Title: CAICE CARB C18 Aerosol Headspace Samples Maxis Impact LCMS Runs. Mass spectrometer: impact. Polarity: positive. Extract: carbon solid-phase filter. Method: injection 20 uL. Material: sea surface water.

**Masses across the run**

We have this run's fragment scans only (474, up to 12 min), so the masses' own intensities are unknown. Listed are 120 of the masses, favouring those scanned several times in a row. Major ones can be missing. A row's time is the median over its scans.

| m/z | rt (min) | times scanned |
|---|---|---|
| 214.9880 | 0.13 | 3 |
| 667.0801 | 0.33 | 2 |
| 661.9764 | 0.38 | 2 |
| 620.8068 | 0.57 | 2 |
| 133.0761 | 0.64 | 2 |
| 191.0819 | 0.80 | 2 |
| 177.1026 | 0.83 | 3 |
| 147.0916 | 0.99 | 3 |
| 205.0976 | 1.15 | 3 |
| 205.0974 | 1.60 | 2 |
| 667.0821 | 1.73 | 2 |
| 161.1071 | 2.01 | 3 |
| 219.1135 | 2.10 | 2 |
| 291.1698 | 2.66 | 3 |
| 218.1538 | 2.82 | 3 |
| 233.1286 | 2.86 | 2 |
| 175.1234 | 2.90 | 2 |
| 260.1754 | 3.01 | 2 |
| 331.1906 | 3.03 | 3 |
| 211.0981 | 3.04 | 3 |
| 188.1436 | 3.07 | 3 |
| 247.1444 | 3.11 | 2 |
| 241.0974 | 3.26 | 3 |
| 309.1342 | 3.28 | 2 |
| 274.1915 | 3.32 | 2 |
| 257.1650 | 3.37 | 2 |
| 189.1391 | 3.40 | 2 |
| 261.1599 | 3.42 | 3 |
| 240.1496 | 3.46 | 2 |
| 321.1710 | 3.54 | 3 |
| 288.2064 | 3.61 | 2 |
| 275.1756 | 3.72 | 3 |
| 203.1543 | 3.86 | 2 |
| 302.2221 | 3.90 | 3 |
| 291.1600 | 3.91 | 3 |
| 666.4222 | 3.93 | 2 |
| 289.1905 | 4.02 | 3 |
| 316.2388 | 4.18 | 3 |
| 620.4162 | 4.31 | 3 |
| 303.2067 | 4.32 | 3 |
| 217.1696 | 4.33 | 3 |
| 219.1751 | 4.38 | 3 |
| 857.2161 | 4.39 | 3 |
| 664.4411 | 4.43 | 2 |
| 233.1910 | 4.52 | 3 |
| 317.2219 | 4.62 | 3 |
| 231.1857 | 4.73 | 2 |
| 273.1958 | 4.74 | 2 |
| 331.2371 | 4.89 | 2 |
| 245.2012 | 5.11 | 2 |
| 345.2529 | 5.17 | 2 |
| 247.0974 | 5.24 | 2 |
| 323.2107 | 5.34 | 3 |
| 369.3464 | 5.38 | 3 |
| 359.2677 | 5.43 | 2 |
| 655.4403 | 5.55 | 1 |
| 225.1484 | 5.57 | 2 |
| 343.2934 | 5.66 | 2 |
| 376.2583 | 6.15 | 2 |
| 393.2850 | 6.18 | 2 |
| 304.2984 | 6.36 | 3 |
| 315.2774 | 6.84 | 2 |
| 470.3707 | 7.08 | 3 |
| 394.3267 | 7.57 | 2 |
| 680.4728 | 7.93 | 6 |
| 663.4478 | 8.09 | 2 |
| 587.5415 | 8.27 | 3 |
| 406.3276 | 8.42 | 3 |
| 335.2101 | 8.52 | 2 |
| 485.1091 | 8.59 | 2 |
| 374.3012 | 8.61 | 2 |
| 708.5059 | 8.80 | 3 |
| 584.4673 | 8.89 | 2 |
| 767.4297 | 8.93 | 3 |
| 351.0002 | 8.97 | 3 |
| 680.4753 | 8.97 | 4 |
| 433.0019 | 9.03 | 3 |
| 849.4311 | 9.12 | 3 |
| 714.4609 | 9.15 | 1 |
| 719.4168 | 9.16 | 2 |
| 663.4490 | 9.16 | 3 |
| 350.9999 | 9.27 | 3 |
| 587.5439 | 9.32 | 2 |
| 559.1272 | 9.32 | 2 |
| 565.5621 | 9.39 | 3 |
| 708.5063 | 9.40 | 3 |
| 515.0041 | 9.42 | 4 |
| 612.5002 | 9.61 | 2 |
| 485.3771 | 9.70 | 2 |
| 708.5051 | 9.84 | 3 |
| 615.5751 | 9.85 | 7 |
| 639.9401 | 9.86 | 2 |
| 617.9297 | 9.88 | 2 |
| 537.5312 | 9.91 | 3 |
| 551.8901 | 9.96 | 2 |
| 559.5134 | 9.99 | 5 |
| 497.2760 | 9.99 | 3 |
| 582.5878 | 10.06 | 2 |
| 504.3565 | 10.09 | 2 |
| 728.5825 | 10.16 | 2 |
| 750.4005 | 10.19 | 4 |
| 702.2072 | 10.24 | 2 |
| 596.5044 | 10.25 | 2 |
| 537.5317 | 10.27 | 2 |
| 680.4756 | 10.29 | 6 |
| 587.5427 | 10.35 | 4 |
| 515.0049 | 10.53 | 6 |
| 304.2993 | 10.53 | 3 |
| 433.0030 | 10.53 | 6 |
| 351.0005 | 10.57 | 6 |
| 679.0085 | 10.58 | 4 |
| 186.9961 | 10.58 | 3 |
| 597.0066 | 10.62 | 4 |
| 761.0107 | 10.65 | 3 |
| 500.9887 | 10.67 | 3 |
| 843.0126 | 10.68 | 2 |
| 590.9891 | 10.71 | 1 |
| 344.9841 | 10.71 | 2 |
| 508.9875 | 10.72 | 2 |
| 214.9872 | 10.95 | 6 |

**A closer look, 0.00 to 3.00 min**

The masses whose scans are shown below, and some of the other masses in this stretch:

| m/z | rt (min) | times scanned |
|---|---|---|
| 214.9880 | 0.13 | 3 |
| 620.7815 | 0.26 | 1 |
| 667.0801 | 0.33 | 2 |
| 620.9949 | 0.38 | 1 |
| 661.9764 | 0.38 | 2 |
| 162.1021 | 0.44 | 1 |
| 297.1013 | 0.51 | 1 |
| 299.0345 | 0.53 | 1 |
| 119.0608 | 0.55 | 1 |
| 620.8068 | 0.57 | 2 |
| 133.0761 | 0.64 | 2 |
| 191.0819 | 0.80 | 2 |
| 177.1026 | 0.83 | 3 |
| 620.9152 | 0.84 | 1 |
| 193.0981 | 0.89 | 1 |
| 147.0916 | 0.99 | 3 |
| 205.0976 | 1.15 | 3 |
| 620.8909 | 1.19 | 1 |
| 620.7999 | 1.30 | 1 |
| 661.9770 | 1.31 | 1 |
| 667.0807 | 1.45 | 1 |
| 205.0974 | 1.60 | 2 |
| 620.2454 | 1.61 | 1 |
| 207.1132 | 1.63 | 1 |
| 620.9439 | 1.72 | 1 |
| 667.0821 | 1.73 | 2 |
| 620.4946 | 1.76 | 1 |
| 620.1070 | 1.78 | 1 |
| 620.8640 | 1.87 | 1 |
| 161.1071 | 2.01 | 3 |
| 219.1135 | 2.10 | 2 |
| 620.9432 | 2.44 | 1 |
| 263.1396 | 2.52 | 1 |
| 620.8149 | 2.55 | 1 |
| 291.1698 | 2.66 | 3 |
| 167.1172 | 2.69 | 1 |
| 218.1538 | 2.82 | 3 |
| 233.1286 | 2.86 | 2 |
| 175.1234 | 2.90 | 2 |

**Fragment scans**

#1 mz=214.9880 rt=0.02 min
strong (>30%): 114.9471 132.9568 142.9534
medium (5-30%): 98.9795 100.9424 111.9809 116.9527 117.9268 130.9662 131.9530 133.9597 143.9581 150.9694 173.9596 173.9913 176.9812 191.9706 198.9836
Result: Reads as inorganic or metal-containing ion. Estimated probability 0.80.

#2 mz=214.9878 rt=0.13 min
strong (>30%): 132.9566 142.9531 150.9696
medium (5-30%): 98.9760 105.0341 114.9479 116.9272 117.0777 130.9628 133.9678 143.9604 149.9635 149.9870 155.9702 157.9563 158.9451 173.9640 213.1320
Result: Reads as inorganic or metal-containing ion. A better scan would help confirm this. Estimated probability 0.78.

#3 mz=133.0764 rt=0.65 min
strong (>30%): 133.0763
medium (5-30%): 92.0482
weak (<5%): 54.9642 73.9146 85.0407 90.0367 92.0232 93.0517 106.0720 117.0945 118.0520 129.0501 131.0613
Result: Tentative composition C8H9N2+. A better scan would help confirm this. Estimated probability 0.90.
Peak assignments: 133.0763 = C8H9N2+ (precursor); 92.0482 = C6H6N+ (C2H3N lost)

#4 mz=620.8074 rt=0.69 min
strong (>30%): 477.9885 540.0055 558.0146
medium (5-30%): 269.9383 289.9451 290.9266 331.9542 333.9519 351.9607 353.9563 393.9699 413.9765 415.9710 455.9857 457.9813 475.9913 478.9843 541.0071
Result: Reads as inorganic or metal-containing ion. Estimated probability 0.80.

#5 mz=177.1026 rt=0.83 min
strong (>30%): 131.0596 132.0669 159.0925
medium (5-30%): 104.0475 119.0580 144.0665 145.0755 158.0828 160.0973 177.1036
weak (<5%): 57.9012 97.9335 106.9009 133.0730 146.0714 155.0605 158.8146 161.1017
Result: Likely formula C10H12N2O ([M+H]+, ion C10H13N2O+). A better scan would help confirm this. Estimated probability 0.84.
Candidates for C10H12N2O [M+H]+, with the chance of each: 3-(1H-benzimidazol-2-yl)propan-1-ol, OCCCc1nc2ccccc2[nH]1, p=37%; other, p=63%
Peak assignments: 177.1036 = C10H13N2O+ (precursor); 159.0925 = C10H11N2+ (H2O lost); 145.0755 = C9H9N2+ (CH4O lost); 131.0596 = C8H7N2+ (C2H6O lost)

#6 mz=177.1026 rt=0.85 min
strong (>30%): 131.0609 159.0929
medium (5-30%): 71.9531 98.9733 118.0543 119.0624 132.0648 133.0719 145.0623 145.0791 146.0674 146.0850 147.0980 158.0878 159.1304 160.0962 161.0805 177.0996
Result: Likely formula C10H12N2O ([M+H]+, ion C10H13N2O+). A better scan would help confirm this. Estimated probability 0.84.
Candidates for C10H12N2O [M+H]+, with the chance of each: 3-(1H-benzimidazol-2-yl)propan-1-ol, OCCCc1nc2ccccc2[nH]1, p=37%; other, p=63%
Peak assignments: 159.0929 = C10H11N2+ (H2O lost); 131.0609 = C8H7N2+ (C2H6O lost)

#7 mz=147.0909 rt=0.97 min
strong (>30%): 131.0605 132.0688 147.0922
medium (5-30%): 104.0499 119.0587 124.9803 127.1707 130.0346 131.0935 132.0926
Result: Tentatively 2-Ethylbenzimidazole, CCc1nc2ccccc2[nH]1 (C9H10N2, [M+H]+). Estimated probability 0.60.
Candidates for C9H10N2 [M+H]+, with the chance of each: 2-Ethylbenzimidazole, CCc1nc2ccccc2[nH]1, p=60%; other, p=40%
Peak assignments: 147.0922 = C9H11N2+ (precursor); 131.0605 = C8H7N2+ (CH4 lost); 119.0587 = C7H7N2+ (C2H4 lost); 104.0499 = C7H6N+ (C2H5N lost)

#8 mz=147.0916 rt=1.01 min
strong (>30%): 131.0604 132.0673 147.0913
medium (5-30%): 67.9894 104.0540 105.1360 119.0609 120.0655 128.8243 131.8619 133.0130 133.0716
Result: Formula candidates: C9H11N2+ 0.85. The first would be C9H10N2 as [M+H]+. If C9H11N2+: fragments: 131.0604 C8H7N2+, 119.0609 C7H7N2+. Mass differences fit C2H4 to 119.0609.

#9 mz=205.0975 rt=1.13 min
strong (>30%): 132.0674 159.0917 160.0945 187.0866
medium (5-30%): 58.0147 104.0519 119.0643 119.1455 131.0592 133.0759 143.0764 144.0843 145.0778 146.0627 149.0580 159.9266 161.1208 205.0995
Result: Tentatively 4-(1H-benzimidazol-2-yl)butanoic acid, O=C(O)CCCc1nc2ccccc2[nH]1 (C11H12N2O2, [M+H]+). Estimated probability 0.59. Class: Benzimidazoles.
Candidates for C11H12N2O2 [M+H]+, with the chance of each: 4-(1H-benzimidazol-2-yl)butanoic acid, O=C(O)CCCc1nc2ccccc2[nH]1, p=59%; 4-(1H-pyrrolo[3,2-c]pyridin-4-yl)butanoic acid, O=C(O)CCCc1nccc2[nH]ccc12, p=9%; other, p=32%
Peak assignments: 205.0995 = C11H13N2O2+ (precursor); 187.0866 = C11H11N2O+ (H2O lost); 159.0917 = C10H11N2+ (CH2O2 lost); 149.0580 = C9H9O2+ (C2H4N2 lost); 145.0778 = C9H9N2+ (C2H4O2 lost); 133.0759 = C8H9N2+ (C3H4O2 lost); 131.0592 = C8H7N2+ (C3H6O2 lost)

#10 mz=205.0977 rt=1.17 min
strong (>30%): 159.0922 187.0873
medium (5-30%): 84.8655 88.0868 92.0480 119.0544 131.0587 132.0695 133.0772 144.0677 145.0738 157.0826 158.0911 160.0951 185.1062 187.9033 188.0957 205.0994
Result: Tentatively 4-(1H-benzimidazol-2-yl)butanoic acid, O=C(O)CCCc1nc2ccccc2[nH]1 (C11H12N2O2, [M+H]+). Estimated probability 0.59. Class: Benzimidazoles.
Candidates for C11H12N2O2 [M+H]+, with the chance of each: 4-(1H-benzimidazol-2-yl)butanoic acid, O=C(O)CCCc1nc2ccccc2[nH]1, p=59%; 4-(1H-pyrrolo[3,2-c]pyridin-4-yl)butanoic acid, O=C(O)CCCc1nccc2[nH]ccc12, p=9%; other, p=32%
Peak assignments: 205.0994 = C11H13N2O2+ (precursor); 187.0873 = C11H11N2O+ (H2O lost); 159.0922 = C10H11N2+ (CH2O2 lost); 133.0772 = C8H9N2+ (C3H4O2 lost); 131.0587 = C8H7N2+ (C3H6O2 lost); 92.0480 = C6H6N+

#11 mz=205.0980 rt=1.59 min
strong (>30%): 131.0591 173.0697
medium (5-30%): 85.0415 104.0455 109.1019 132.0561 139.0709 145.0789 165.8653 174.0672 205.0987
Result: Likely formula C11H12N2O2 ([M+H]+, ion C11H13N2O2+). Estimated probability 0.96.
Peak assignments: 205.0987 = C11H13N2O2+ (precursor); 173.0697 = C10H9N2O+ (CH4O lost); 131.0591 = C8H7N2+ (C3H6O2 lost); 109.1019 = C8H13+ (C3N2O2 lost); 85.0415 = C3H5N2O+

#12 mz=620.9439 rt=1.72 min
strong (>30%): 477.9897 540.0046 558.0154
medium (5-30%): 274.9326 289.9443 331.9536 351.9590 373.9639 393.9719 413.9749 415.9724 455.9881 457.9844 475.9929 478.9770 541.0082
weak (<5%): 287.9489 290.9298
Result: Reads as inorganic or metal-containing ion. Estimated probability 0.80.

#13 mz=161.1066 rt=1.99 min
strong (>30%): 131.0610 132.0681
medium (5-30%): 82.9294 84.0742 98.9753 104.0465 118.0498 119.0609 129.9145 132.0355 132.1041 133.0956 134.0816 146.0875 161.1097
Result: Likely formula C10H12N2 ([M+H]+, ion C10H13N2+). A better scan would help confirm this. Estimated probability 0.85.
Candidates for C10H12N2 [M+H]+, with the chance of each: 2-propyl-1H-benzimidazole, CCCc1nc2ccccc2[nH]1, p=20%; other, p=80%
Peak assignments: 131.0610 = C8H7N2+ (C2H6 lost); 119.0609 = C7H7N2+ (C3H6 lost)

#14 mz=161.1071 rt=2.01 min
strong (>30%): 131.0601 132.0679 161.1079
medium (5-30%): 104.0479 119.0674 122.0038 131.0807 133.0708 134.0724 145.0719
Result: Likely formula C10H12N2 ([M+H]+, ion C10H13N2+). Estimated probability 0.90.
Candidates for C10H12N2 [M+H]+, with the chance of each: 2-propyl-1H-benzimidazole, CCCc1nc2ccccc2[nH]1, p=24%; other, p=76%
Peak assignments: 161.1079 = C10H13N2+ (precursor); 131.0601 = C8H7N2+ (C2H6 lost); 104.0479 = C7H6N+ (C3H7N lost)

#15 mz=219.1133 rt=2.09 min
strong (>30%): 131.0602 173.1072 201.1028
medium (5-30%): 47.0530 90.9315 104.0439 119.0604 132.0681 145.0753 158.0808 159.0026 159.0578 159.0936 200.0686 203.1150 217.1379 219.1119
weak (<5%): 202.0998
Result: Tentatively 5-(1H-benzimidazol-2-yl)pentanoic acid, O=C(O)CCCCc1nc2ccccc2[nH]1 (C12H14N2O2, [M+H]+). Estimated probability 0.51.
Candidates for C12H14N2O2 [M+H]+, with the chance of each: 5-(1H-benzimidazol-2-yl)pentanoic acid, O=C(O)CCCCc1nc2ccccc2[nH]1, p=51%; 5-pyrazolo[1,5-a]pyridin-2-ylpentanoic acid, O=C(O)CCCCc1cc2ccccn2n1, p=3%; other, p=46%
Peak assignments: 219.1119 = C12H15N2O2+ (precursor); 201.1028 = C12H13N2O+ (H2O lost); 173.1072 = C11H13N2+ (CH2O2 lost); 159.0936 = C10H11N2+ (C2H4O2 lost); 145.0753 = C9H9N2+ (C3H6O2 lost); 131.0602 = C8H7N2+ (C4H8O2 lost); 119.0604 = C7H7N2+

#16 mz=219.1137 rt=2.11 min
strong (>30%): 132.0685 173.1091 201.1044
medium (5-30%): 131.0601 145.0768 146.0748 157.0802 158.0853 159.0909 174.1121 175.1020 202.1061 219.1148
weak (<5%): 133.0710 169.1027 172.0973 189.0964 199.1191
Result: Tentatively 5-(1H-benzimidazol-2-yl)pentanoic acid, O=C(O)CCCCc1nc2ccccc2[nH]1 (C12H14N2O2, [M+H]+). Estimated probability 0.53. Class: Benzimidazoles.
Candidates for C12H14N2O2 [M+H]+, with the chance of each: 5-(1H-benzimidazol-2-yl)pentanoic acid, O=C(O)CCCCc1nc2ccccc2[nH]1, p=53%; 5-pyrazolo[1,5-a]pyridin-2-ylpentanoic acid, O=C(O)CCCCc1cc2ccccn2n1, p=3%; other, p=44%
Peak assignments: 219.1148 = C12H15N2O2+ (precursor); 201.1044 = C12H13N2O+ (H2O lost); 173.1091 = C11H13N2+ (CH2O2 lost); 159.0909 = C10H11N2+ (C2H4O2 lost); 145.0768 = C9H9N2+ (C3H6O2 lost); 131.0601 = C8H7N2+ (C4H8O2 lost)

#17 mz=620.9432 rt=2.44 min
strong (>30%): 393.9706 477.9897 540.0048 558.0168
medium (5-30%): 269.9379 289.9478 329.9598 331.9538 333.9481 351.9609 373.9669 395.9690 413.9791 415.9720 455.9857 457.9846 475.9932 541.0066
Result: Reads as inorganic or metal-containing ion. Estimated probability 0.80.

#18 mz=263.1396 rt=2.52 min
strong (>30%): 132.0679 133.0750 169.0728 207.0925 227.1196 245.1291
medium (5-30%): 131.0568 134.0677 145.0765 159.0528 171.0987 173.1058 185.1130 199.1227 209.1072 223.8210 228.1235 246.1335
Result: Tentative composition C14H19N2O3+. A better scan would help confirm this. Estimated probability 0.75.
Peak assignments: 245.1291 = C14H17N2O2+ (H2O lost); 227.1196 = C14H15N2O+ (2 H2O lost); 209.1072 = C14H13N2+ (3 H2O lost); 199.1227 = C13H15N2+ (CH2O2 + H2O lost); 173.1058 = C11H13N2+ (C3H6O3 lost); 145.0765 = C9H9N2+; 133.0750 = C8H9N2+

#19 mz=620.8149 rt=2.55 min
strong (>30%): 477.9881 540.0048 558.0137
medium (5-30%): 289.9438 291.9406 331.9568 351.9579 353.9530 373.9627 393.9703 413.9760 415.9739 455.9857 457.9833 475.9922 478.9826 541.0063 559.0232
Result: Reads as inorganic or metal-containing ion. Estimated probability 0.80.

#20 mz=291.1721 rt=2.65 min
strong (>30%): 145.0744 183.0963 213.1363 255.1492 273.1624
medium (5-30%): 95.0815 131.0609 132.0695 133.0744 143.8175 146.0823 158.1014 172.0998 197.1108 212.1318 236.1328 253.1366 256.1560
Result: Tentative composition C16H23N2O3+. A better scan would help confirm this. Estimated probability 0.84.
Peak assignments: 273.1624 = C16H21N2O2+ (H2O lost); 255.1492 = C16H19N2O+ (2 H2O lost); 146.0823 = C6H12NO3+; 145.0744 = C9H9N2+; 133.0744 = C8H9N2+; 131.0609 = C8H7N2+

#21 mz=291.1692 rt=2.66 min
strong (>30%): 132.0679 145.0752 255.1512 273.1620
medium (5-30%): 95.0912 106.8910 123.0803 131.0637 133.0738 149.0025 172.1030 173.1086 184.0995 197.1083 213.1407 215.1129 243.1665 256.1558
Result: Tentative composition C16H23N2O3+. Estimated probability 0.86.
Peak assignments: 273.1620 = C16H21N2O2+ (H2O lost); 255.1512 = C16H19N2O+ (2 H2O lost); 213.1407 = C14H17N2+ (C2H6O3 lost); 197.1083 = C13H13N2+; 173.1086 = C11H13N2+; 145.0752 = C9H9N2+; 123.0803 = C8H11O+

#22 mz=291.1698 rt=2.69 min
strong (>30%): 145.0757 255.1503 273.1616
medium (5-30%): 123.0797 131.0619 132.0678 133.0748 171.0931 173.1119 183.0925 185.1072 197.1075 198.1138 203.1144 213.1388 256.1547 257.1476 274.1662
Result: Likely formula C16H22N2O3 ([M+H]+, ion C16H23N2O3+). Estimated probability 0.84.
Peak assignments: 273.1616 = C16H21N2O2+ (H2O lost); 255.1503 = C16H19N2O+ (2 H2O lost); 213.1388 = C14H17N2+ (C2H6O3 lost); 197.1075 = C13H13N2+; 185.1072 = C12H13N2+; 171.0931 = C11H11N2+; 145.0757 = C9H9N2+; 133.0748 = C8H9N2+; 131.0619 = C8H7N2+; 123.0797 = C8H11O+

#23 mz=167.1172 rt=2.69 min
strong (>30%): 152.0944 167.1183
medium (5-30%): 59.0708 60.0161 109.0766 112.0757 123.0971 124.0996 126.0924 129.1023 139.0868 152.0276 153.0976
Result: Likely formula C9H14N2O ([M+H]+, ion C9H15N2O+). Estimated probability 0.94.
Candidates for C9H14N2O [M+H]+, with the chance of each: CCC(C)c1nccnc1OC, p=36%; 4-ethyl-6-propan-2-ylpyrimidin-5-ol, CCc1ncnc(C(C)C)c1O, p=3%; other, p=61%
Peak assignments: 167.1183 = C9H15N2O+ (precursor); 139.0868 = C7H11N2O+ (C2H4 lost); 129.1023 = C6H13N2O+ (C3H2 lost); 126.0924 = C7H12NO+ (C2H3N lost); 112.0757 = C6H10NO+ (C3H5N lost); 109.0766 = C6H9N2+ (C3H6O lost)

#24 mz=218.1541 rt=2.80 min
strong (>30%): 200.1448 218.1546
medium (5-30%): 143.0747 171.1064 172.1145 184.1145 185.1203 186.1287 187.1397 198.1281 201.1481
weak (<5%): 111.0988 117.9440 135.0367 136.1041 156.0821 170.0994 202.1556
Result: Likely formula C14H19NO ([M+H]+, ion C14H20NO+). A better scan would help confirm this. Estimated probability 0.72.
Peak assignments: 218.1546 = C14H20NO+ (precursor); 200.1448 = C14H18N+ (H2O lost); 186.1287 = C13H16N+ (CH4O lost); 156.0821 = C11H10N+

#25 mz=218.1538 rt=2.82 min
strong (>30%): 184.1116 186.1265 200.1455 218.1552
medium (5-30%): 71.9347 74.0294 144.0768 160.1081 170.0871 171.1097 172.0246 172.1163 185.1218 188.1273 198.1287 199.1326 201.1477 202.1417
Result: Likely formula C14H19NO ([M+H]+, ion C14H20NO+). A better scan would help confirm this. Estimated probability 0.71.
Peak assignments: 218.1552 = C14H20NO+ (precursor); 200.1455 = C14H18N+ (H2O lost); 186.1265 = C13H16N+ (CH4O lost); 184.1116 = C13H14N+

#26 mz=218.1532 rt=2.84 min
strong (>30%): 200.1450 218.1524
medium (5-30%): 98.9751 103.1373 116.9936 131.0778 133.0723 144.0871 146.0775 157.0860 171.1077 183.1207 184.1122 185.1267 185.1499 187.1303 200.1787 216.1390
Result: Tentative composition C14H20NO+. Much of the strong signal is not assigned to this ion.

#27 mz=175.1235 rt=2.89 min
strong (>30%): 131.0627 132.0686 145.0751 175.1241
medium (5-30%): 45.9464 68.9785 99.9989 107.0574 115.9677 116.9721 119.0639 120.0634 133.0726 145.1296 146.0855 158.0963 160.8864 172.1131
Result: [M+H]+ of C11H14N2, probably 2-Butyl-1H-benzimidazole, CCCCc1nc2ccccc2[nH]1. Estimated probability 0.76. Class: Benzimidazoles. A better scan would help confirm this.
Candidates for C11H14N2 [M+H]+, with the chance of each: 2-Butyl-1H-benzimidazole, CCCCc1nc2ccccc2[nH]1, p=76%; other, p=24%
Peak assignments: 175.1241 = C11H15N2+ (precursor); 158.0963 = C11H12N+ (NH3 lost); 145.0751 = C9H9N2+ (C2H6 lost)

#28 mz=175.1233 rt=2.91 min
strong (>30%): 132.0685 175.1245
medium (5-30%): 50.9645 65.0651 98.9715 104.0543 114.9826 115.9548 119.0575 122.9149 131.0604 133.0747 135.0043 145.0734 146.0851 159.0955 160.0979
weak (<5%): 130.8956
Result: Likely formula C11H14N2 ([M+H]+, ion C11H15N2+). A better scan would help confirm this. Estimated probability 0.82.
Candidates for C11H14N2 [M+H]+, with the chance of each: 2-Butyl-1H-benzimidazole, CCCCc1nc2ccccc2[nH]1, p=39%; other, p=61%
Peak assignments: 175.1245 = C11H15N2+ (precursor); 131.0604 = C8H7N2+ (C3H8 lost)

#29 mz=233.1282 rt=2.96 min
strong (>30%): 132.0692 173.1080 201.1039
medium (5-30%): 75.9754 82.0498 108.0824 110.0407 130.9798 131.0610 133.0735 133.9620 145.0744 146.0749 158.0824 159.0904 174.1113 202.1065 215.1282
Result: Likely formula C13H16N2O2 ([M+H]+, ion C13H17N2O2+). Estimated probability 0.81.
Peak assignments: 201.1039 = C12H13N2O+ (CH4O lost); 173.1080 = C11H13N2+ (C2H4O2 lost); 159.0904 = C10H11N2+ (C3H6O2 lost); 145.0744 = C9H9N2+ (C4H8O2 lost); 131.0610 = C8H7N2+; 108.0824 = C7H10N+

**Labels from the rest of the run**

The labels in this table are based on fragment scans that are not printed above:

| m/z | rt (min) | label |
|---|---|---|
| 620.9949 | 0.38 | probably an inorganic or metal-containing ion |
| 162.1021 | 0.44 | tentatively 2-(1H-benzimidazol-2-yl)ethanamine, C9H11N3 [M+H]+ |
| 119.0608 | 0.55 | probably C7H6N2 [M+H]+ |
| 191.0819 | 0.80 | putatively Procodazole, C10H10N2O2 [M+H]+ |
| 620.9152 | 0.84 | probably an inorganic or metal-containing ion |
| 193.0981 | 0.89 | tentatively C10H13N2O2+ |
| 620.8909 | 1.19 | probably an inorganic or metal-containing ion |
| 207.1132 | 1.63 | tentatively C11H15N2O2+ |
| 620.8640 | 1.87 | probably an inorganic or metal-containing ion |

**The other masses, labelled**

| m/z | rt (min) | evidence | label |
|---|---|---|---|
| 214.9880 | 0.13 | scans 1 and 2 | probably an inorganic or metal-containing ion |
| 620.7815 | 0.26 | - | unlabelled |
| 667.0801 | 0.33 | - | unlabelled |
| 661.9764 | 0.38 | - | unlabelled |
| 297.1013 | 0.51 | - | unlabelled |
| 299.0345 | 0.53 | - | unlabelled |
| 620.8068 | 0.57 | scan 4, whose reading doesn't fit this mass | unlabelled |
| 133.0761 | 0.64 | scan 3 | tentatively C8H9N2+ |
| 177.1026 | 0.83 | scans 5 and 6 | probably C10H12N2O [M+H]+ |
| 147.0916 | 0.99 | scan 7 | tentatively 2-Ethylbenzimidazole, C9H10N2 [M+H]+ |
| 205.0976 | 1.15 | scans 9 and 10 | tentatively 4-(1H-benzimidazol-2-yl)butanoic acid, C11H12N2O2 [M+H]+ |
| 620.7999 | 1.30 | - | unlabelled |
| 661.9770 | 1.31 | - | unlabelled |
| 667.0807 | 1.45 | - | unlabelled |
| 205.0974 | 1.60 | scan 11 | probably C11H12N2O2 [M+H]+ |
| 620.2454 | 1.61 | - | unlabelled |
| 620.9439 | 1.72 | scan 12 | probably an inorganic or metal-containing ion |
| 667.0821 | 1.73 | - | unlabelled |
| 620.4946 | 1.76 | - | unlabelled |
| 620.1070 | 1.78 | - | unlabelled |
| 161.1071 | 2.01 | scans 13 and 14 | probably C10H12N2 [M+H]+ |
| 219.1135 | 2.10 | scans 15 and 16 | tentatively 5-(1H-benzimidazol-2-yl)pentanoic acid, C12H14N2O2 [M+H]+ |
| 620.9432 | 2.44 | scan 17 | probably an inorganic or metal-containing ion |
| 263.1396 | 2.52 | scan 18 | tentatively C14H19N2O3+ |
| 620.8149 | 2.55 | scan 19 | probably an inorganic or metal-containing ion |
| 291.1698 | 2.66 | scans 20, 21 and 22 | probably C16H22N2O3 [M+H]+ |
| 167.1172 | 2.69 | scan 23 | probably C9H14N2O [M+H]+ |
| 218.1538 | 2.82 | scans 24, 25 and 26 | probably C14H19NO [M+H]+ |
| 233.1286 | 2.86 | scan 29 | probably C13H16N2O2 [M+H]+ |
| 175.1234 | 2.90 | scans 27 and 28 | likely 2-Butyl-1H-benzimidazole, C11H14N2 [M+H]+ |